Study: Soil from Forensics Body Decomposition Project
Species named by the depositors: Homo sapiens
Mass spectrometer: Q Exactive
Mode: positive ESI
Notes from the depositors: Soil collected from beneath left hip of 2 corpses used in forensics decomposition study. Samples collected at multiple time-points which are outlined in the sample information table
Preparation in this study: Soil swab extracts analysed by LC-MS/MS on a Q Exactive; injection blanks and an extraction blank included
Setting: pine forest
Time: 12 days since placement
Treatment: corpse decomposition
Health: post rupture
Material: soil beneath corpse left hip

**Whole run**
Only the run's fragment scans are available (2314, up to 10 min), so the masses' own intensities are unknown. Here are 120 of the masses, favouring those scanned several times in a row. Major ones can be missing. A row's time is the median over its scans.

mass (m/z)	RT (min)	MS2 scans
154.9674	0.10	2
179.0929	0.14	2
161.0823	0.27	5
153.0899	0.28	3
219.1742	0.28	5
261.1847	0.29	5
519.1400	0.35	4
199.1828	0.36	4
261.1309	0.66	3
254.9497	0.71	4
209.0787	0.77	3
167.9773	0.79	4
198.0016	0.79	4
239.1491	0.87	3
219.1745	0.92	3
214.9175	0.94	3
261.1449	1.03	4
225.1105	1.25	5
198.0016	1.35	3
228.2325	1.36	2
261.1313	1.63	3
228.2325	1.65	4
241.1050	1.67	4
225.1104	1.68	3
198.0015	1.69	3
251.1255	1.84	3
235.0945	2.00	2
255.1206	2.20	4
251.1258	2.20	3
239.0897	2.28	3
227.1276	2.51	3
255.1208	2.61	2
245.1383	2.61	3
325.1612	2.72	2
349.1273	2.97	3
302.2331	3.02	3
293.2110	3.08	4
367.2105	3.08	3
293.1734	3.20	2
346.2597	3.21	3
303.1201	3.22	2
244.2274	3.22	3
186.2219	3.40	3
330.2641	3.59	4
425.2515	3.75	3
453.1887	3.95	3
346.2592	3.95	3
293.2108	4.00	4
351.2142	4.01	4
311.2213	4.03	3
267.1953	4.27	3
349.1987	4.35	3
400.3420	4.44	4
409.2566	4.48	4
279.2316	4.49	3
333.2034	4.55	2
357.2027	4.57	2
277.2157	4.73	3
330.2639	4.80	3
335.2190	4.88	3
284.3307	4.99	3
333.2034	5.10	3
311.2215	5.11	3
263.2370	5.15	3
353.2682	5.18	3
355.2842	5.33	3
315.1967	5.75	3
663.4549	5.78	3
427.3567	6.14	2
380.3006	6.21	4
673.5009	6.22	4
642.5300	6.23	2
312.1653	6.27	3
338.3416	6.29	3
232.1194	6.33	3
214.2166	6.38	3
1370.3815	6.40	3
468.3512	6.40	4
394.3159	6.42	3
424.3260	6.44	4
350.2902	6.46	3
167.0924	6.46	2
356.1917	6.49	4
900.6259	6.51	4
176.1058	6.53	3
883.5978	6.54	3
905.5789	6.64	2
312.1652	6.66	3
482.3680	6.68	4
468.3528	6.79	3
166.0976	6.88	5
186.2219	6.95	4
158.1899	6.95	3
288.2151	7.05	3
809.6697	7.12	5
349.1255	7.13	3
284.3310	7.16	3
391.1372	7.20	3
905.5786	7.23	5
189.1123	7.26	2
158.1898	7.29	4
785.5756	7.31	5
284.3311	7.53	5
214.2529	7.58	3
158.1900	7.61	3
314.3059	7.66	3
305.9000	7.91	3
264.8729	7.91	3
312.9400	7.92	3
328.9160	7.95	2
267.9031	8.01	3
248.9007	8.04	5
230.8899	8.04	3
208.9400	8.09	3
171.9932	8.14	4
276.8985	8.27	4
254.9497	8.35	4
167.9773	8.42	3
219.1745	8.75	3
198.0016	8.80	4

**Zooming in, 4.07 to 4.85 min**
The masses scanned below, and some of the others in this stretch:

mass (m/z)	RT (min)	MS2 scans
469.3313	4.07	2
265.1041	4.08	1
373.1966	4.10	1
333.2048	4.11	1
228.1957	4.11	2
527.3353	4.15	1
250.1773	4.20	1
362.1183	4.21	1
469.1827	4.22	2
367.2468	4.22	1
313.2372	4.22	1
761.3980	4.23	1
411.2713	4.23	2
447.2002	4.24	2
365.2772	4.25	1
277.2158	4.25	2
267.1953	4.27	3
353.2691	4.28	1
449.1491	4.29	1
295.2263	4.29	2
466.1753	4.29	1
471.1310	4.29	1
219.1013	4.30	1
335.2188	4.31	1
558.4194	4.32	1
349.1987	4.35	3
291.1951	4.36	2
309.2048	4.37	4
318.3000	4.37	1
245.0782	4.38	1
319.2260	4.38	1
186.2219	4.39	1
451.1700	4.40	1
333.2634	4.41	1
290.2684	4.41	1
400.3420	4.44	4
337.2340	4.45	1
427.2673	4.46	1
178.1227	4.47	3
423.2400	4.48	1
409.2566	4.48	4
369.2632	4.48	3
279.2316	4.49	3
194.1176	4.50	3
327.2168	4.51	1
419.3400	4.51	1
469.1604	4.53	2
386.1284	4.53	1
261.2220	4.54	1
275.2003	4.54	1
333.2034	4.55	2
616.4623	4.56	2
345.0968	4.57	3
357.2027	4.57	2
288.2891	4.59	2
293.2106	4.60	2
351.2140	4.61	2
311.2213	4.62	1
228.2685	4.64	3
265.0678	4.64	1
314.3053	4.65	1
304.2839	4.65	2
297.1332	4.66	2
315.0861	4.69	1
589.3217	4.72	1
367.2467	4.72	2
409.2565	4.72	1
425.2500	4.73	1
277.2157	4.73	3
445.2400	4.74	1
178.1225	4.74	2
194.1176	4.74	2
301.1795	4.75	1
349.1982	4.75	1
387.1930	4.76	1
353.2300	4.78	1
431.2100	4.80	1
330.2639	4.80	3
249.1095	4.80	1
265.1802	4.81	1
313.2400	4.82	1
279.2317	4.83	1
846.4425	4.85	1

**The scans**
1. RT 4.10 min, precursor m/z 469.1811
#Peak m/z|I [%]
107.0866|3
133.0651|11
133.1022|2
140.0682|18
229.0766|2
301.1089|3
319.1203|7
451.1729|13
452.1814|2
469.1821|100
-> Likely formula C24H30O8 ([M+Na]+, ion C24H30NaO8+). Another ion of the same compound would help confirm this. (p = 0.75).
Fragment ions:
  m/z 107.0866 C8H11+
  m/z 133.0651 C9H9O+
  m/z 133.1022 C10H13+
  m/z 301.1089 C17H17O5+ loss of C7H13NaO3
  m/z 319.1203 C17H19O6+ loss of C7H11NaO2
  m/z 451.1729 C24H28NaO7+ loss of H2O
  m/z 452.1814 C24H29NaO7+•
  m/z 469.1821 C24H30NaO8+ (precursor)

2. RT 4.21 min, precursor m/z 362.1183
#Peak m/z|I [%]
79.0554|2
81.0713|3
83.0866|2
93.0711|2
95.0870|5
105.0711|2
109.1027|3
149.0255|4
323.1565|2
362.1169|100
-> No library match. No formula scored well. Fragments with one fitting formula: 105.0711 C8H9+, 93.0711 C7H9+, 83.0866 C6H11+, 79.0554 C6H7+.

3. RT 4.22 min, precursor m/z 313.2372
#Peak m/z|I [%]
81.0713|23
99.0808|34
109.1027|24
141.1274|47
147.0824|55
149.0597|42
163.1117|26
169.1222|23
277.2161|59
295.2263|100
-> The ion is C18H33O4+. (p = 1.00).
Fragment ions:
  m/z 99.0808 C6H11O+
  m/z 141.1274 C9H17O+ loss of C9H16O3
  m/z 149.0597 C9H9O2+
  m/z 163.1117 C11H15O+
  m/z 169.1222 C10H17O2+ loss of C8H16O2
  m/z 277.2161 C18H29O2+ loss of 2 H2O
  m/z 295.2263 C18H31O3+ loss of H2O

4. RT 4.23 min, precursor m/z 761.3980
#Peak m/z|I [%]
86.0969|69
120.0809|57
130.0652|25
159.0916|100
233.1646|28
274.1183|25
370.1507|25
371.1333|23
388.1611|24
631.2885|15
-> Likely formula C39H52N8O8 ([M+H]+, ion C39H53N8O8+). (p = 0.99).
Fragment ions:
  m/z 86.0969 C5H12N+
  m/z 120.0809 C8H10N+
  m/z 130.0652 C9H8N+
  m/z 159.0916 C10H11N2+
  m/z 233.1646 C14H21N2O+
  m/z 274.1183 C14H16N3O3+
  m/z 631.2885 C33H39N6O7+ loss of C6H14N2O

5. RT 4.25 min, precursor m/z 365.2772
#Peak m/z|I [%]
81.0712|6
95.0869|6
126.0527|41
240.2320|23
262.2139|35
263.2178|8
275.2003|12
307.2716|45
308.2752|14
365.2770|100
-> [M+Na]+ of C19H38N2O3; probably Lauramidopropyl betaine, CCCCCCCCCCCC(=O)NCCC[N+](C)(C)CC(=O)[O-] or a near isomer. (p = 0.81).
Fragment ions:
  m/z 126.0527 C4H9NNaO2+
  m/z 240.2320 C15H30NO+ loss of C4H8NNaO2
  m/z 262.2139 C15H29NNaO+ loss of C4H9NO2
  m/z 275.2003 C16H28NaO2+ loss of C3H10N2O
  m/z 307.2716 C17H36N2NaO+ loss of C2H2O2
  m/z 365.2770 C19H38N2NaO3+ (precursor)

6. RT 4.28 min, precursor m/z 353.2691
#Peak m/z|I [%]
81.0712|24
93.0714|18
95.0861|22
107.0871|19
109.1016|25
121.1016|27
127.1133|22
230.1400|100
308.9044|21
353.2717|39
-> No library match. No formula scored well. Fragments with one fitting formula: 109.1016 C8H13+, 95.0861 C7H11+.

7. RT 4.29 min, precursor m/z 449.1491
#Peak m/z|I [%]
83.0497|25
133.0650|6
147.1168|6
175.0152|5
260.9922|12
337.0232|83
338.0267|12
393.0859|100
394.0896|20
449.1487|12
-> [M+H]+ of C19H30O8P2; best candidate, uncertain: CC(C)(C)c1ccc(OP2(=O)OCC3(COP(=O)(O)OC3)CO2)c(C(C)(C)C)c1. (p = 0.54).
Fragment ions:
  m/z 83.0497 C5H7O+
  m/z 133.0650 C9H9O+
  m/z 147.1168 C11H15+
  m/z 175.0152 C6H8O4P+
  m/z 260.9922 C5H11O8P2+ loss of C14H20
  m/z 337.0232 C11H15O8P2+ loss of C8H16
  m/z 393.0859 C15H23O8P2+ loss of C4H8
  m/z 449.1487 C19H31O8P2+ (precursor)
Candidates for C19H30O8P2 [M+H]+, with the chance of each:
  CC(C)(C)c1ccc(OP2(=O)OCC3(COP(=O)(O)OC3)CO2)c(C(C)(C)C)c1 (54%)
  something else (46%)

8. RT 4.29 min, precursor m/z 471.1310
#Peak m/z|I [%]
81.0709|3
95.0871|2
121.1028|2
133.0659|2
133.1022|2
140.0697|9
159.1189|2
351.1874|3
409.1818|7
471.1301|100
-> Appears at about the same time as scan 7, and the two masses fit one molecule, C19H30O8P2, as [M+H]+ there and [M+Na]+ here. That would make the ion C19H30NaO8P2+.

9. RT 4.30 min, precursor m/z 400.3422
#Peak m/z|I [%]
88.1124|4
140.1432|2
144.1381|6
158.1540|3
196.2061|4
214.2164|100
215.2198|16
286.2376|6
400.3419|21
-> The ion is C23H46NO4+. (p = 0.97).
Fragment ions:
  m/z 144.1381 C8H18NO+
  m/z 214.2164 C13H28NO+ loss of C10H18O3
  m/z 286.2376 C16H32NO3+ loss of C7H14O
  m/z 400.3419 C23H46NO4+ (precursor)

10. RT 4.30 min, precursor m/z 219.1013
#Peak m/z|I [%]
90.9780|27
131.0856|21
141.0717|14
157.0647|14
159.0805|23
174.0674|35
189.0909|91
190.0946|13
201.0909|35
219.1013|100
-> The ion is C13H15O3+. (p = 0.99).
Fragment ions:
  m/z 131.0856 C10H11+ loss of C3H4O3
  m/z 157.0647 C11H9O+ loss of C2H6O2
  m/z 159.0805 C11H11O+ loss of C2H4O2
  m/z 174.0674 C11H10O2+•
  m/z 189.0909 C12H13O2+ loss of CH2O
  m/z 201.0909 C13H13O2+ loss of H2O
  m/z 219.1013 C13H15O3+ (precursor)

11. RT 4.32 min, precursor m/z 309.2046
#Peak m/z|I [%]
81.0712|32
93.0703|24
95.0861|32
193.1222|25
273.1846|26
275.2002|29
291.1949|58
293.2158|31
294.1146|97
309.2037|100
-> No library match. No formula scored well. Mass differences fit H2O to 291.1949, 2 H2O to 273.1846. Fragments with one fitting formula: 95.0861 C7H11+, 93.0703 C7H9+.

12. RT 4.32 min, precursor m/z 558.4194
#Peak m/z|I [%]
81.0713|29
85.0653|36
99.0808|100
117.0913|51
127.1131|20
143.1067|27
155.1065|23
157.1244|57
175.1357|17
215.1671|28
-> The ion is C27H60NO10+. (p = 0.98).
Fragment ions:
  m/z 85.0653 C5H9O+
  m/z 99.0808 C6H11O+
  m/z 117.0913 C6H13O2+
  m/z 143.1067 C8H15O2+
  m/z 155.1065 C9H15O2+
  m/z 175.1357 C12H17N+•
  m/z 215.1671 C15H21N+•

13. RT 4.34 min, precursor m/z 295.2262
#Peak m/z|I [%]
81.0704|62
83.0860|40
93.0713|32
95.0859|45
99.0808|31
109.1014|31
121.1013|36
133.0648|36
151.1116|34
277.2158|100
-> The ion is C18H31O3+. (p = 1.00).
Fragment ions:
  m/z 81.0704 C6H9+
  m/z 83.0860 C6H11+
  m/z 95.0859 C7H11+
  m/z 99.0808 C6H11O+ loss of C12H20O2
  m/z 109.1014 C8H13+ loss of C10H18O3
  m/z 133.0648 C9H9O+
  m/z 151.1116 C10H15O+ loss of C8H16O2
  m/z 277.2158 C18H29O2+ loss of H2O

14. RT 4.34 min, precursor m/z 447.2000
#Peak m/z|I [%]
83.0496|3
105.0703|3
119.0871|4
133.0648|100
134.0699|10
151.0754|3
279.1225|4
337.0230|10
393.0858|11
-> This mass peaks at the same time as that of scan 1, and the two masses fit one molecule, C24H30O8, as [M+Na]+ there and [M+H]+ here. So this ion is probably C24H31O8+.
Fragment ions:
  m/z 133.0648 C9H9O+

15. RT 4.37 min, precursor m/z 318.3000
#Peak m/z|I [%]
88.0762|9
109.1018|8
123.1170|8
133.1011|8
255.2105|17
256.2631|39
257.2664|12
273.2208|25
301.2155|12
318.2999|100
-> Tentative composition C18H40NO3+. Another ion of the same compound would help confirm this.

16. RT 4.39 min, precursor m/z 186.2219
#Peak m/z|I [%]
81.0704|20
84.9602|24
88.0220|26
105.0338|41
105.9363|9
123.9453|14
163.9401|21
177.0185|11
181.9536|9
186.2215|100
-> Tentative composition C12H28N+. The call may need more than this one scan.

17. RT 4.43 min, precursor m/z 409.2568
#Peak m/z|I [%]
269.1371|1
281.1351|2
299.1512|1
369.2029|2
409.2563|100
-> Tentative composition C23H37O6+. A better scan would help confirm this.

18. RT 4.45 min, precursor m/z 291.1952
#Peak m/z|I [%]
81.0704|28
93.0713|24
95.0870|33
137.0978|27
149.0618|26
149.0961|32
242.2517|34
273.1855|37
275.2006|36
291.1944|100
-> The ion is C18H27O3+.

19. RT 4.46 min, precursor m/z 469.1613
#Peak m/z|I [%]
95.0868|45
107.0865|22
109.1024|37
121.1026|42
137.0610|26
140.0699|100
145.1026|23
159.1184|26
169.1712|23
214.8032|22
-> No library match. No formula scored well. Fragments with one fitting formula: 169.1712 C10H21N2+, 137.0610 C8H9O2+, 109.1024 C8H13+, 107.0865 C8H11+, 95.0868 C7H11+.

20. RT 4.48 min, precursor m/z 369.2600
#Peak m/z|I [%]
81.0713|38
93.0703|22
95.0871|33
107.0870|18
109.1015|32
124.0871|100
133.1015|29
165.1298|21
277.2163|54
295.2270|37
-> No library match. No formula scored well. Fragments with one fitting formula: 133.1015 C10H13+, 109.1015 C8H13+, 93.0703 C7H9+.

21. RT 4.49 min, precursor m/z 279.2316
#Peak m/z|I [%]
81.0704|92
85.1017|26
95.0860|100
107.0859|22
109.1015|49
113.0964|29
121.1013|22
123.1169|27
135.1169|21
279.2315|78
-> The ion is C18H31O2+. (p = 1.00).
Fragment ions:
  m/z 81.0704 C6H9+ loss of C12H22O2
  m/z 85.1017 C6H13+ loss of C12H18O2
  m/z 95.0860 C7H11+ loss of C11H20O2
  m/z 107.0859 C8H11+ loss of C10H20O2
  m/z 109.1015 C8H13+ loss of C10H18O2
  m/z 113.0964 C7H13O+ loss of C11H18O
  m/z 123.1169 C9H15+ loss of C9H16O2
  m/z 135.1169 C10H15+ loss of C8H16O2
  m/z 279.2315 C18H31O2+ (precursor)

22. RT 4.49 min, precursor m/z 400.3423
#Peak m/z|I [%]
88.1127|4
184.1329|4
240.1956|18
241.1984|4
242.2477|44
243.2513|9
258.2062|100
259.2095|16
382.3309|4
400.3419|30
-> The ion is C23H46NO4+. (p = 0.92).
Fragment ions:
  m/z 88.1127 C5H14N+
  m/z 240.1956 C14H26NO2+ loss of C9H20O2
  m/z 242.2477 C15H32NO+ loss of C8H14O3
  m/z 258.2062 C14H28NO3+ loss of C9H18O
  m/z 400.3419 C23H46NO4+ (precursor)

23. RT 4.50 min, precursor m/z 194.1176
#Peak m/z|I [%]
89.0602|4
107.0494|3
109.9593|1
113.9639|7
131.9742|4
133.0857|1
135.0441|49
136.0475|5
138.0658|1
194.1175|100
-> The ion is C11H16NO2+. (p = 0.99).
Fragment ions:
  m/z 107.0494 C7H7O+ loss of C4H9NO
  m/z 135.0441 C8H7O2+ loss of C3H9N
  m/z 194.1175 C11H16NO2+ (precursor)

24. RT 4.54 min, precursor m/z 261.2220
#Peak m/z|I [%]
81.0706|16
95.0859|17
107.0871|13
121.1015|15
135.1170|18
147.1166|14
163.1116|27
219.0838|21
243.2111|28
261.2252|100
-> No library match. No formula scored well. Mass differences fit H2O to 243.2111. Fragments with one fitting formula: 147.1166 C11H15+, 135.1170 C10H15+, 95.0859 C7H11+, 81.0706 C6H9+.

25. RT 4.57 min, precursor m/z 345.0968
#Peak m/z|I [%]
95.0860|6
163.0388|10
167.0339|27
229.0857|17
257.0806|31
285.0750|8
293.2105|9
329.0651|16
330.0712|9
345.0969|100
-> Likely formula C18H16O7 ([M+H]+, ion C18H17O7+). (p = 0.94).
Fragment ions:
  m/z 95.0860 C7H11+
  m/z 163.0388 C9H7O3+ loss of C9H10O4
  m/z 167.0339 C8H7O4+ loss of C10H10O3
  m/z 229.0857 C14H13O3+ loss of C4H4O4
  m/z 257.0806 C15H13O4+ loss of C3H4O3
  m/z 285.0750 C16H13O5+ loss of C2H4O2
  m/z 329.0651 C17H13O7+ loss of CH4
  m/z 345.0969 C18H17O7+ (precursor)
Candidates for C18H16O7 [M+H]+, with the chance of each:
  COc1cc(O)c2c(=O)c(O)c(-c3ccc(OC)c(OC)c3)oc2c1 (7%)
  COc1cc(O)c2c(c1)OC(c1ccc(O)cc1)C(OC(C)=O)C2=O (5%)
  something else (88%)

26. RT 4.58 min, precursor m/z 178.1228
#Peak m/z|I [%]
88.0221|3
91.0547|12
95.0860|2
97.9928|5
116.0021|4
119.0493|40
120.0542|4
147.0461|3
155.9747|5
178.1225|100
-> The ion is C11H16NO+. (p = 1.00).
Fragment ions:
  m/z 91.0547 C7H7+ loss of C4H9NO
  m/z 95.0860 C7H11+ loss of C4H5NO
  m/z 119.0493 C8H7O+ loss of C3H9N
  m/z 178.1225 C11H16NO+ (precursor)

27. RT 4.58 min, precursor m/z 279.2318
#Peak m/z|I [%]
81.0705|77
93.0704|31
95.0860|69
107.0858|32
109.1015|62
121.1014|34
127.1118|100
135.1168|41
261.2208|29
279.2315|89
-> The ion is C18H31O2+. (p = 1.00).
Fragment ions:
  m/z 81.0705 C6H9+ loss of C12H22O2
  m/z 93.0704 C7H9+ loss of C11H22O2
  m/z 95.0860 C7H11+ loss of C11H20O2
  m/z 107.0858 C8H11+ loss of C10H20O2
  m/z 109.1015 C8H13+ loss of C10H18O2
  m/z 127.1118 C8H15O+ loss of C10H16O
  m/z 135.1168 C10H15+ loss of C8H16O2
  m/z 261.2208 C18H29O+ loss of H2O
  m/z 279.2315 C18H31O2+ (precursor)

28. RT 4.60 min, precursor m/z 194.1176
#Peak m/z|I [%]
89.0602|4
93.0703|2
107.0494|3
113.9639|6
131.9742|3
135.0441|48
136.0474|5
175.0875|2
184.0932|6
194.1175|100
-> The ion is C11H16NO2+. (p = 0.99).
Fragment ions:
  m/z 107.0494 C7H7O+ loss of C4H9NO
  m/z 135.0441 C8H7O2+ loss of C3H9N
  m/z 194.1175 C11H16NO2+ (precursor)

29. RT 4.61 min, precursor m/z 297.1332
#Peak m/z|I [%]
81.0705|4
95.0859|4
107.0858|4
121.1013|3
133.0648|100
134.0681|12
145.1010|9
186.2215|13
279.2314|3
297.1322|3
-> Likely formula C15H20O6 ([M+H]+, ion C15H21O6+). (p = 0.90).
Fragment ions:
  m/z 81.0705 C6H9+
  m/z 95.0859 C7H11+
  m/z 133.0648 C9H9O+ loss of C6H12O5
  m/z 145.1010 C11H13+ loss of C4H8O6
  m/z 297.1322 C15H21O6+ (precursor)

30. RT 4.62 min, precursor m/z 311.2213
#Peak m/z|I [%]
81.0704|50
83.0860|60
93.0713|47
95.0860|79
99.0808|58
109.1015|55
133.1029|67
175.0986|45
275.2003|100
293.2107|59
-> The ion is C18H31O4+. (p = 1.00).
Fragment ions:
  m/z 81.0704 C6H9+
  m/z 83.0860 C6H11+
  m/z 95.0860 C7H11+
  m/z 99.0808 C6H11O+
  m/z 109.1015 C8H13+
  m/z 275.2003 C18H27O2+ loss of 2 H2O
  m/z 293.2107 C18H29O3+ loss of H2O

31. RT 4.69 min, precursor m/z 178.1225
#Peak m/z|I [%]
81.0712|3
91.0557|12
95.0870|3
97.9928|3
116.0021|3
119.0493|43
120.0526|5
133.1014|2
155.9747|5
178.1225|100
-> The ion is C11H16NO+. (p = 1.00).
Fragment ions:
  m/z 119.0493 C8H7O+ loss of C3H9N
  m/z 133.1014 C10H13+ loss of CH3NO
  m/z 178.1225 C11H16NO+ (precursor)

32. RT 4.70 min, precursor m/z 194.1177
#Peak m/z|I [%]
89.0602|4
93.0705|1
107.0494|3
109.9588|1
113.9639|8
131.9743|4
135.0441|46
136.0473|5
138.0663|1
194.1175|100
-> The ion is C11H16NO2+. (p = 0.99).
Fragment ions:
  m/z 107.0494 C7H7O+ loss of C4H9NO
  m/z 135.0441 C8H7O2+ loss of C3H9N
  m/z 194.1175 C11H16NO2+ (precursor)

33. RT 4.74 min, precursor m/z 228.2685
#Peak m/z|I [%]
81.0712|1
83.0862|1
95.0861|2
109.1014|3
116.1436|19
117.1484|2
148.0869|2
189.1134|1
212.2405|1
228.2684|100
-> The ion is C15H34N+. (p = 0.98).
Fragment ions:
  m/z 83.0862 C6H11+
  m/z 116.1436 C7H18N+ loss of C8H16
  m/z 228.2684 C15H34N+ (precursor)

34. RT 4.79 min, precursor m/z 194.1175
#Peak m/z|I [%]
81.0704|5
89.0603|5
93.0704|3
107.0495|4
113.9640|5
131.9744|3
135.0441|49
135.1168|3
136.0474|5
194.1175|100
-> The ion is C11H16NO2+. (p = 0.99).
Fragment ions:
  m/z 81.0704 C6H9+ loss of C5H7NO2
  m/z 93.0704 C7H9+ loss of C4H7NO2
  m/z 107.0495 C7H7O+ loss of C4H9NO
  m/z 135.0441 C8H7O2+ loss of C3H9N
  m/z 135.1168 C10H15+ loss of CHNO2
  m/z 194.1175 C11H16NO2+ (precursor)

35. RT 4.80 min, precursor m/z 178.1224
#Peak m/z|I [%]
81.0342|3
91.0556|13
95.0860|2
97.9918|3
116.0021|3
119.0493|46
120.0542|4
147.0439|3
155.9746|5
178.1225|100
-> The ion is C11H16NO+. (p = 1.00).
Fragment ions:
  m/z 81.0342 C5H5O+ loss of C6H11N
  m/z 95.0860 C7H11+ loss of C4H5NO
  m/z 119.0493 C8H7O+ loss of C3H9N
  m/z 178.1225 C11H16NO+ (precursor)

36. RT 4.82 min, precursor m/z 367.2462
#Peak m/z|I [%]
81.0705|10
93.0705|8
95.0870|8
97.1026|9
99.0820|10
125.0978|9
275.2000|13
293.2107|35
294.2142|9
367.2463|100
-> The ion is C21H35O5+. (p = 0.96).
Fragment ions:
  m/z 81.0705 C6H9+
  m/z 93.0705 C7H9+
  m/z 275.2000 C18H27O2+ loss of C3H8O3
  m/z 293.2107 C18H29O3+ loss of C3H6O2
  m/z 367.2463 C21H35O5+ (precursor)

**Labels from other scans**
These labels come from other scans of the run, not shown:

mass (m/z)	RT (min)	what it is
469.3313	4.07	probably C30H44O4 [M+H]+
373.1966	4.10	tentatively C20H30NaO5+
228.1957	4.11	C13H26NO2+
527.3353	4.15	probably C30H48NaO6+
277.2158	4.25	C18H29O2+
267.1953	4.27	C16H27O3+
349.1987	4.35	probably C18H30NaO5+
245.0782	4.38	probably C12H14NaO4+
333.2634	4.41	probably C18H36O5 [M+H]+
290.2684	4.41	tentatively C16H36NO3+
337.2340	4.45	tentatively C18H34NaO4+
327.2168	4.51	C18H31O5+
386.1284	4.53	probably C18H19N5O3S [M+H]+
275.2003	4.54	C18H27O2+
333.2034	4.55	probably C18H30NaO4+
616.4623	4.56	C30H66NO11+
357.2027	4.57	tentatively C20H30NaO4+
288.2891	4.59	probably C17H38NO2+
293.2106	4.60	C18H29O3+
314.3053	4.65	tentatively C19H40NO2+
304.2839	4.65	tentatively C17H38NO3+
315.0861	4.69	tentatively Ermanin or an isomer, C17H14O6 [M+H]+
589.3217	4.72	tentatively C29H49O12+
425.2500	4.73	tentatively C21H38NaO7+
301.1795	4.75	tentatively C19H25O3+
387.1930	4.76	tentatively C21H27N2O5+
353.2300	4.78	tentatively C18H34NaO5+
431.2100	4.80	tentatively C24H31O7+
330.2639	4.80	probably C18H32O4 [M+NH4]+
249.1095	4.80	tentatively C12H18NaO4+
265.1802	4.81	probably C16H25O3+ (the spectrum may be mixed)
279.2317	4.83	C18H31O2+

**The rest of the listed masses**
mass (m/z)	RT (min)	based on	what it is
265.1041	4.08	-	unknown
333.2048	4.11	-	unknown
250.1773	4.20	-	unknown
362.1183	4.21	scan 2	unknown
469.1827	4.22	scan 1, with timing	probably [M+Na]+ of the molecule that gives 447.2002 (C24H30O8)
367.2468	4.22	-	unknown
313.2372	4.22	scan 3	C18H33O4+
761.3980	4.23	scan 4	probably C39H52N8O8 [M+H]+
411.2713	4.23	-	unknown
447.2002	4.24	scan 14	probably C24H30O8 [M+H]+
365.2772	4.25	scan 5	likely Lauramidopropyl betaine or an isomer, C19H38N2O3 [M+Na]+, usually a lab contaminant
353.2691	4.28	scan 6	unknown
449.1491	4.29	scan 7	tentatively CC(C)(C)c1ccc(OP2(=O)OCC3(COP(=O)(O)OC3)CO2)c(C(C)(C)C)c1, C19H30O8P2 [M+H]+, usually a lab contaminant
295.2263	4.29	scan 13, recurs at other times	C18H31O3+ (perhaps background, or a peak's tail)
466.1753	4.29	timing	probably [M+NH4]+ of the molecule that gives 449.1491 (C19H30O8P2), usually a lab contaminant
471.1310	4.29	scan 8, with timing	probably [M+Na]+ of the molecule that gives 449.1491 (C19H30O8P2), usually a lab contaminant
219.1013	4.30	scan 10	C13H15O3+
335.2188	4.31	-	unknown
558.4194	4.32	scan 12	C27H60NO10+
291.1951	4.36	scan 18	probably C18H27O3+
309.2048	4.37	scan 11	unknown
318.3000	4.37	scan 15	tentatively C18H40NO3+
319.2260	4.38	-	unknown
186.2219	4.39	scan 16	tentatively C12H28N+
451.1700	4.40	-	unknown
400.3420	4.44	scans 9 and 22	C23H46NO4+
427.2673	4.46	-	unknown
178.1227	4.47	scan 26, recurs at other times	C11H16NO+ (perhaps background, or a peak's tail)
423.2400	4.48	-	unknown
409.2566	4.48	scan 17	tentatively C23H37O6+
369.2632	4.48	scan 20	unknown
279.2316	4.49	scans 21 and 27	C18H31O2+
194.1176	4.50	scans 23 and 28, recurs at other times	C11H16NO2+ (perhaps background, or a peak's tail)
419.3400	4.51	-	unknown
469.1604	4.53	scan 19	unknown
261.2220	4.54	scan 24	unknown
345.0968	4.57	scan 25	probably C18H16O7 [M+H]+
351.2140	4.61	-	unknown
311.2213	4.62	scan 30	C18H31O4+
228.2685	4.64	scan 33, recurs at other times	C15H34N+ (perhaps background, or a peak's tail)
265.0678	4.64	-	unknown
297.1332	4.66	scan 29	probably C15H20O6 [M+H]+
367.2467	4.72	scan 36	C21H35O5+
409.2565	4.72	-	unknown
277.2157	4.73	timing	probably [M+H-2H2O]+ of the molecule that gives 330.2639 (C18H32O4)
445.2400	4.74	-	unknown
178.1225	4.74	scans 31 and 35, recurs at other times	C11H16NO+ (perhaps background, or a peak's tail)
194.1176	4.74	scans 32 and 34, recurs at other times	C11H16NO2+ (perhaps background, or a peak's tail)
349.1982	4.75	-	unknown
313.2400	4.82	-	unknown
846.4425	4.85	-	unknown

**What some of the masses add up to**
- At 4.24 min, 2 masses probably come from one molecule, C24H30O8: 447.2002 [M+H]+ and 469.1827 [M+Na]+.
- At 4.29 min, 3 masses probably come from one molecule, tentatively CC(C)(C)c1ccc(OP2(=O)OCC3(COP(=O)(O)OC3)CO2)c(C(C)(C)C)c1 (C19H30O8P2), usually a lab contaminant: 449.1491 [M+H]+, 471.1310 [M+Na]+ and 466.1753 [M+NH4]+.
- At 4.80 min, 2 masses probably come from one molecule, C18H32O4: 330.2639 [M+NH4]+ and 277.2157 [M+H-2H2O]+.